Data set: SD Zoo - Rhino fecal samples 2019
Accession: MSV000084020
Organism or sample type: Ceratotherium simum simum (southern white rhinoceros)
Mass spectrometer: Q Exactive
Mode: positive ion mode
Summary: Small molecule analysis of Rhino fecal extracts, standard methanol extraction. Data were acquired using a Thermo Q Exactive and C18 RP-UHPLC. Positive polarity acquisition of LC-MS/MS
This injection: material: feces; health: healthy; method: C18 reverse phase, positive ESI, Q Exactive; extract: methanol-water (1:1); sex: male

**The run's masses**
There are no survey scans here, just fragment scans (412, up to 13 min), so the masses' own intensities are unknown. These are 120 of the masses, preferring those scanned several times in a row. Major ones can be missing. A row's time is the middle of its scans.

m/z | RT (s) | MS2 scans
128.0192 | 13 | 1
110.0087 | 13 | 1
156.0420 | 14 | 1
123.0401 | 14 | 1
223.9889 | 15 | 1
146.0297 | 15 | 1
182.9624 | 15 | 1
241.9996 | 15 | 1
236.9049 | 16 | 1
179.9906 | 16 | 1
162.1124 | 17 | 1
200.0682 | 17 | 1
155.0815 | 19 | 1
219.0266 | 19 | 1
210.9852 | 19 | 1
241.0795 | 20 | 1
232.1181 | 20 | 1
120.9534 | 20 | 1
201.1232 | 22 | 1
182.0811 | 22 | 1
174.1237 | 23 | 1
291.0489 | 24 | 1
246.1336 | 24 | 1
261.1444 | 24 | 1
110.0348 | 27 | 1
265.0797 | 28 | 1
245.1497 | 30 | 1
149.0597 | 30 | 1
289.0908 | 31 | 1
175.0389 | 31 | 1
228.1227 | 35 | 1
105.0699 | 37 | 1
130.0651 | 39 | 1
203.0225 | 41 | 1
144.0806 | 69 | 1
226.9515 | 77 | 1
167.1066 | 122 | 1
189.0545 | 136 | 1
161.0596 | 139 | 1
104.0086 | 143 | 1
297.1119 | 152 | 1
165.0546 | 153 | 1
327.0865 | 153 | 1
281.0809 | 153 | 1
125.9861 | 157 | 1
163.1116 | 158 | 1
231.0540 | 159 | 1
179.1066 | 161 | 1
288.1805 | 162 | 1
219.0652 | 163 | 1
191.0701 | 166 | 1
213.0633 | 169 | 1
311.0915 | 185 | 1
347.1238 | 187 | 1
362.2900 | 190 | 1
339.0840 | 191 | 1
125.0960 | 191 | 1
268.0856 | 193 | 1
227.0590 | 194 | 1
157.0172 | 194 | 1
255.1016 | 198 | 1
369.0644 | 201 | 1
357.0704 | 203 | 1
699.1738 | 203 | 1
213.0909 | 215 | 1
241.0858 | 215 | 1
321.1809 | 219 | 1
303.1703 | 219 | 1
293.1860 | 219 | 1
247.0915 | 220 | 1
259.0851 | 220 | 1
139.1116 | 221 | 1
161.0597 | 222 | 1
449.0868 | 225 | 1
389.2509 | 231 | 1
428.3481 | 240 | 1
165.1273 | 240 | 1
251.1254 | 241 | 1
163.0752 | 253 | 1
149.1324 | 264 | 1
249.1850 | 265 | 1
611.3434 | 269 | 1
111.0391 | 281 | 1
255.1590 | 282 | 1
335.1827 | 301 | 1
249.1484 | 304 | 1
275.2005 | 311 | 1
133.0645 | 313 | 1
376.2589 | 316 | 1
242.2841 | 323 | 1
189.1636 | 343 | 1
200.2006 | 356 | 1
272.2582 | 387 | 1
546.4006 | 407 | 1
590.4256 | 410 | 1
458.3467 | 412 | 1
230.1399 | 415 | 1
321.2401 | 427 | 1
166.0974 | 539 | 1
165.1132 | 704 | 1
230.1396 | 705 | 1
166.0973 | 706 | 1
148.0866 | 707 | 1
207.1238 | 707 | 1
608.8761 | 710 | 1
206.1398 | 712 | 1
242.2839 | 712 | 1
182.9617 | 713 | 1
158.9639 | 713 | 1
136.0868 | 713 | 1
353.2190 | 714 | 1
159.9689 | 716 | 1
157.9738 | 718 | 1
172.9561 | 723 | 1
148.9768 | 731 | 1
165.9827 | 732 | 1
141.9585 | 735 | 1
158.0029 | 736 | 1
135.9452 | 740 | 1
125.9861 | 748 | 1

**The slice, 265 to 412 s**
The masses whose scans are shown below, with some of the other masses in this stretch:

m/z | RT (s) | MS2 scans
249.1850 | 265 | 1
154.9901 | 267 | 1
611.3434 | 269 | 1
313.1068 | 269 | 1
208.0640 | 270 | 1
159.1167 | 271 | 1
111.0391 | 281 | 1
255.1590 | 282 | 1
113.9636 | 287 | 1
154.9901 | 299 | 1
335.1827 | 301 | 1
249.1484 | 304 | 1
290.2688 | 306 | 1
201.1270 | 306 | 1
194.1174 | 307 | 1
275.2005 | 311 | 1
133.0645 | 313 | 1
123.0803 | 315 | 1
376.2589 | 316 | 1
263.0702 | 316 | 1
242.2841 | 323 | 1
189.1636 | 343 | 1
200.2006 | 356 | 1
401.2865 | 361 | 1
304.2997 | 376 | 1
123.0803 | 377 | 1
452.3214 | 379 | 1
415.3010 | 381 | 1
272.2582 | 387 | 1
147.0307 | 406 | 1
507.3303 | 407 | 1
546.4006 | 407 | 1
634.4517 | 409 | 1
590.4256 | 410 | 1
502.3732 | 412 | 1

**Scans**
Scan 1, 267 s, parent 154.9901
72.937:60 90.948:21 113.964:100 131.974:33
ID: Likely inorganic or metal-containing ion.

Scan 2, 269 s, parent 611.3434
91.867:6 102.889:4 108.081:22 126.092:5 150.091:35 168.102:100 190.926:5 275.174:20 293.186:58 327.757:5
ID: Ion formula probably C33H47N4O7+. Likely class: Tetrapyrroles and derivatives. This scan alone may not settle the call.
Peak assignments: 108.081: C7H10N+; 126.092: C7H12NO+; 150.091: C9H12NO+; 168.102: C9H14NO2+; 293.186: C16H25N2O3+

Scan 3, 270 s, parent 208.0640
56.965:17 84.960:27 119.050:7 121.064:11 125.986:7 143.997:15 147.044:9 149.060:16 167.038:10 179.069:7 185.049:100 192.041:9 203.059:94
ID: Likely calcium adduct ion: CaC9H14NO2+.

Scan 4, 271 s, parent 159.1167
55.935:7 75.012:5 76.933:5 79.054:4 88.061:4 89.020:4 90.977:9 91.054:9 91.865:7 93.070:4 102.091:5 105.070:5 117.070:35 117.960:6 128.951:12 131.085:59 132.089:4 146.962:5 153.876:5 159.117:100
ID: Composition C12H15+; not identified further. This scan alone may not settle the call.
Peak assignments: 79.054: C6H7+ (C6H8 lost); 91.054: C7H7+ (C5H8 lost); 93.070: C7H9+ (C5H6 lost); 105.070: C8H9+ (C4H6 lost); 117.070: C9H9+ (C3H6 lost); 131.085: C10H11+ (C2H4 lost); 159.117: C12H15+ precursor
Candidates for C12H16O [M+H-H2O]+, with the chance of each: 1,6-dimethyl-3,4-dihydro-2H-naphthalen-1-ol, Cc1ccc2c(c1)CCCC2(C)O (5%); 4,6-dimethyl-1,2,3,4-tetrahydronaphthalen-1-ol, Cc1ccc2c(c1)C(C)CCC2O (4%); 4,5-dimethyl-1,2,3,4-tetrahydronaphthalen-1-ol, Cc1cccc2c1C(C)CCC2O (3%); none of these (88%)

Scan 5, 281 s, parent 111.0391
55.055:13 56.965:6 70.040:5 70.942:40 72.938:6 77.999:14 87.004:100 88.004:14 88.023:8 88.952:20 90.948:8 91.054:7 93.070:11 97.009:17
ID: No annotation.

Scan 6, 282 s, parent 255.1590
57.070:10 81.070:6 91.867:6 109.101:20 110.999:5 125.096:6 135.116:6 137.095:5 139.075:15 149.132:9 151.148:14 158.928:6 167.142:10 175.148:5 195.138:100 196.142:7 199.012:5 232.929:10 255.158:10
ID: Likely formula C14H22O4 ([M+H]+, ion C14H23O4+).
Peak assignments: 57.070: C4H9+ (C10H14O4 lost); 81.070: C6H9+ (C8H14O4 lost); 109.101: C8H13+ (C6H10O4 lost); 125.096: C8H13O+ (C6H10O3 lost); 135.116: C10H15+ (C4H8O4 lost); 137.095: C9H13O+ (C5H10O3 lost); 139.075: C8H11O2+ (C6H12O2 lost); 149.132: C11H17+ (C3H6O4 lost); 151.148: C11H19+ (C3H4O4 lost); 167.142: C11H19O+ (C3H4O3 lost); 175.148: C13H19+ (CH4O4 lost); 195.138: C12H19O2+ (C2H4O2 lost); 255.158: C14H23O4+ precursor

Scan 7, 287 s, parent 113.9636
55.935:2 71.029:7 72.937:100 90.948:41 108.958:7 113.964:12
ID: Likely iron adduct ion: FeC2H4NO+.

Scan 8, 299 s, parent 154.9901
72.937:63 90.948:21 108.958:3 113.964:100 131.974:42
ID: Likely inorganic or metal-containing ion.

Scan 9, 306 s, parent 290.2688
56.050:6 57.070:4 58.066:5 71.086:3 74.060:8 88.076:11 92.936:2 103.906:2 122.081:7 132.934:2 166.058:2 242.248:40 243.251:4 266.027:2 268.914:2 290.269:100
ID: Likely formula C16H35NO3 ([M+H]+, ion C16H36NO3+). Likely class: Organonitrogen compounds.
Peak assignments: 56.050: C3H6N+; 57.070: C4H9+; 58.066: C3H8N+; 71.086: C5H11+; 74.060: C3H8NO+; 88.076: C4H10NO+; 122.081: C4H12NO3+ (C12H24 lost); 242.248: C15H32NO+ (CH4O2 lost); 290.269: C16H36NO3+ precursor
Candidates for C16H35NO3 [M+H]+, with the chance of each: N,N-bis(2-hydroxyethyl)dodecan-1-amine oxide, CCCCCCCCCCCC[N+]([O-])(CCO)CCO (49%); none of these (51%)

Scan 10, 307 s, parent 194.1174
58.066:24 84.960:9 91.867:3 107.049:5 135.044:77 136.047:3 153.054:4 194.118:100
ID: Tentatively (4-carboxyphenyl)methyl-trimethylazanium, C[N+](C)(C)Cc1ccc(C(=O)O)cc1 (C11H16NO2, [M]+).
Peak assignments: 58.066: C3H8N+ (C8H8O2 lost); 107.049: C7H7O+ (C4H9NO lost); 135.044: C8H7O2+ (C3H9N lost); 194.118: C11H16NO2+ precursor
Candidates for C11H16NO2 [M]+, with the chance of each: (4-carboxyphenyl)methyl-trimethylazanium, C[N+](C)(C)Cc1ccc(C(=O)O)cc1 (57%); (3-carboxyphenyl)methyl-trimethylazanium, C[N+](C)(C)Cc1cccc(C(=O)O)c1 (6%); none of these (37%)

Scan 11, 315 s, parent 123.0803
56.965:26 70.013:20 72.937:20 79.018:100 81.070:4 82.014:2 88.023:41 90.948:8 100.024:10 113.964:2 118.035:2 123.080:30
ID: Likely formula C8H10O ([M+H]+, ion C8H11O+).

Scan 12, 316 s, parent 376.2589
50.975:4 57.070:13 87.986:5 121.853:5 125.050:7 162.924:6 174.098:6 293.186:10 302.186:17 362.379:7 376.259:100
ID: Tentatively CC(C)(C)C(=O)Nc1cc(NC(=O)C(C)(C)C)cc(NC(=O)C(C)(C)C)c1 (C21H33N3O3, [M+H]+). This scan alone may not settle the call.
Peak assignments: 57.070: C4H9+; 293.186: C16H25N2O3+ (C5H9N lost); 302.186: C17H24N3O2+ (C4H10O lost); 376.259: C21H34N3O3+ precursor
Candidates for C21H33N3O3 [M+H]+, with the chance of each: CC(C)(C)C(=O)Nc1cc(NC(=O)C(C)(C)C)cc(NC(=O)C(C)(C)C)c1 (69%); none of these (31%)

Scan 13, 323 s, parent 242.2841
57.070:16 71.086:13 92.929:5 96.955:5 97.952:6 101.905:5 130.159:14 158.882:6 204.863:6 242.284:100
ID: Composition C16H36N+; not identified further. Likely class: Organonitrogen compounds. This scan alone may not settle the call.
Peak assignments: 57.070: C4H9+ (C12H27N lost); 71.086: C5H11+ (C11H25N lost); 130.159: C8H20N+ (C8H16 lost); 242.284: C16H36N+ precursor

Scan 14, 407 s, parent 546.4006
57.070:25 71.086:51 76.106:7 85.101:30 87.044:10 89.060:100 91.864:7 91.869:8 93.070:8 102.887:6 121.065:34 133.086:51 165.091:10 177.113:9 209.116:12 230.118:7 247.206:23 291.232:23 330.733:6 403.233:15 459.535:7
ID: Likely formula C29H52O8 ([M+NH4]+, ion C29H56NO8+). Likely class: Phenol ethers.
Peak assignments: 57.070: C4H9+; 71.086: C5H11+; 85.101: C6H13+; 87.044: C4H7O2+; 93.070: C7H9+; 121.065: C8H9O+; 165.091: C10H13O2+; 209.116: C12H17O3+; 230.118: C14H16NO2+; 247.206: C17H27O+; 291.232: C19H31O2+; 403.233: C20H35O8+ (C9H21N lost)
Candidates for C29H52O8 [M+NH4]+, with the chance of each: CCCCCCCCCc1ccc(OCCOCCOCCOCCOCCOCCOCCO)cc1 (49%); CCCCCCC(C)(C)c1ccc(OCCOCCOCCOCCOCCOCCOCCO)cc1 (6%); CCC(C)CCC(CC)c1ccc(OCCOCCOCCOCCOCCOCCOCCO)cc1 (5%); CC(C)CCCCCCc1ccc(OCCOCCOCCOCCOCCOCCOCCO)cc1 (3%); none of these (37%)

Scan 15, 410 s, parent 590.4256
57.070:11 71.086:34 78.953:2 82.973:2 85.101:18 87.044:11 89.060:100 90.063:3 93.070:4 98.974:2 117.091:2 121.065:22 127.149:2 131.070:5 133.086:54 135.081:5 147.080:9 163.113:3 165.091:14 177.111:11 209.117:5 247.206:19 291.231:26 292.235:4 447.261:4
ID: Likely formula C31H56O9 ([M+NH4]+, ion C31H60NO9+).
Peak assignments: 57.070: C4H9+; 71.086: C5H11+; 85.101: C6H13+; 87.044: C4H7O2+; 93.070: C7H9+; 121.065: C8H9O+; 131.070: C6H11O3+; 135.081: C9H11O+; 147.080: C10H11O+; 165.091: C10H13O2+; 209.117: C12H17O3+; 247.206: C17H27O+; 291.231: C19H31O2+
Candidates for C31H56O9 [M+NH4]+, with the chance of each: CCCCCCCCCc1ccc(OCCOCCOCCOCCOCCOCCOCCOCCO)cc1 (42%); CCCCCCC(C)(C)c1ccc(OCCOCCOCCOCCOCCOCCOCCOCCO)cc1 (7%); CCC(C)CCC(CC)c1ccc(OCCOCCOCCOCCOCCOCCOCCOCCO)cc1 (3%); none of these (48%)

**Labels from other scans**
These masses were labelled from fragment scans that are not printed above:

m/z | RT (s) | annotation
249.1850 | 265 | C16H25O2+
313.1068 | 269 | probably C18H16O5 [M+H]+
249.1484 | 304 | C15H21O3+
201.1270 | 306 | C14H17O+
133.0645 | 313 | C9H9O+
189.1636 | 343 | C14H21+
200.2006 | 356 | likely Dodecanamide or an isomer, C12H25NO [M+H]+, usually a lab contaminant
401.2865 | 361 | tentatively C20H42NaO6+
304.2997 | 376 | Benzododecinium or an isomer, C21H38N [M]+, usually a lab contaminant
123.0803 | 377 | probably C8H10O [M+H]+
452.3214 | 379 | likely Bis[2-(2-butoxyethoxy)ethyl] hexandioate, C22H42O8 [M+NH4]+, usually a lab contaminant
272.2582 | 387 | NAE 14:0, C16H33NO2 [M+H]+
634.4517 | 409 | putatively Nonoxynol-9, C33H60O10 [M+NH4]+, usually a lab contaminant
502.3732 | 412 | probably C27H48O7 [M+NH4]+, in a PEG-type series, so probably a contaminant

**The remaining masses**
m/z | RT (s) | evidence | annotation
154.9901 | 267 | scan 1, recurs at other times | probably an inorganic or metal-containing ion (perhaps background, or a peak's tail)
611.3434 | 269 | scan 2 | tentatively C33H47N4O7+
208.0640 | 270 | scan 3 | probably a calcium adduct ion
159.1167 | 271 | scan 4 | probably C12H15+
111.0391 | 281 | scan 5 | unknown
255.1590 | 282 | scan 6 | probably C14H22O4 [M+H]+
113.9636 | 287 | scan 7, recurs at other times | probably an iron adduct ion (perhaps background, or a peak's tail)
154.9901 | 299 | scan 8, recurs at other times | probably an inorganic or metal-containing ion (perhaps background, or a peak's tail)
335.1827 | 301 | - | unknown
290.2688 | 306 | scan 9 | probably C16H35NO3 [M+H]+
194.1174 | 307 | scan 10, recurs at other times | tentatively (4-carboxyphenyl)methyl-trimethylazanium, C11H16NO2 [M]+, usually a lab contaminant (perhaps background, or a peak's tail)
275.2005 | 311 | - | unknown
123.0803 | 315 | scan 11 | probably C8H10O [M+H]+
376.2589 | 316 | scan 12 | tentatively CC(C)(C)C(=O)Nc1cc(NC(=O)C(C)(C)C)cc(NC(=O)C(C)(C)C)c1, C21H33N3O3 [M+H]+, usually a lab contaminant
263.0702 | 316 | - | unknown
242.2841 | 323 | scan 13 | probably C16H36N+
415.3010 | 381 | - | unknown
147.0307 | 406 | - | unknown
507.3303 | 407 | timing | probably [M+Na]+ of the molecule that gives 502.3732 (C27H48O7), in a PEG-type series, so probably a contaminant
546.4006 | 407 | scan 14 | probably C29H52O8 [M+NH4]+, in a PEG-type series, so probably a contaminant
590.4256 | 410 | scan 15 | probably C31H56O9 [M+NH4]+, in a PEG-type series, so probably a contaminant

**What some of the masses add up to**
- At 412 s, 2 masses probably come from one molecule, C27H48O7, in a PEG-type series, so probably a contaminant: 502.3732 [M+NH4]+ and 507.3303 [M+Na]+.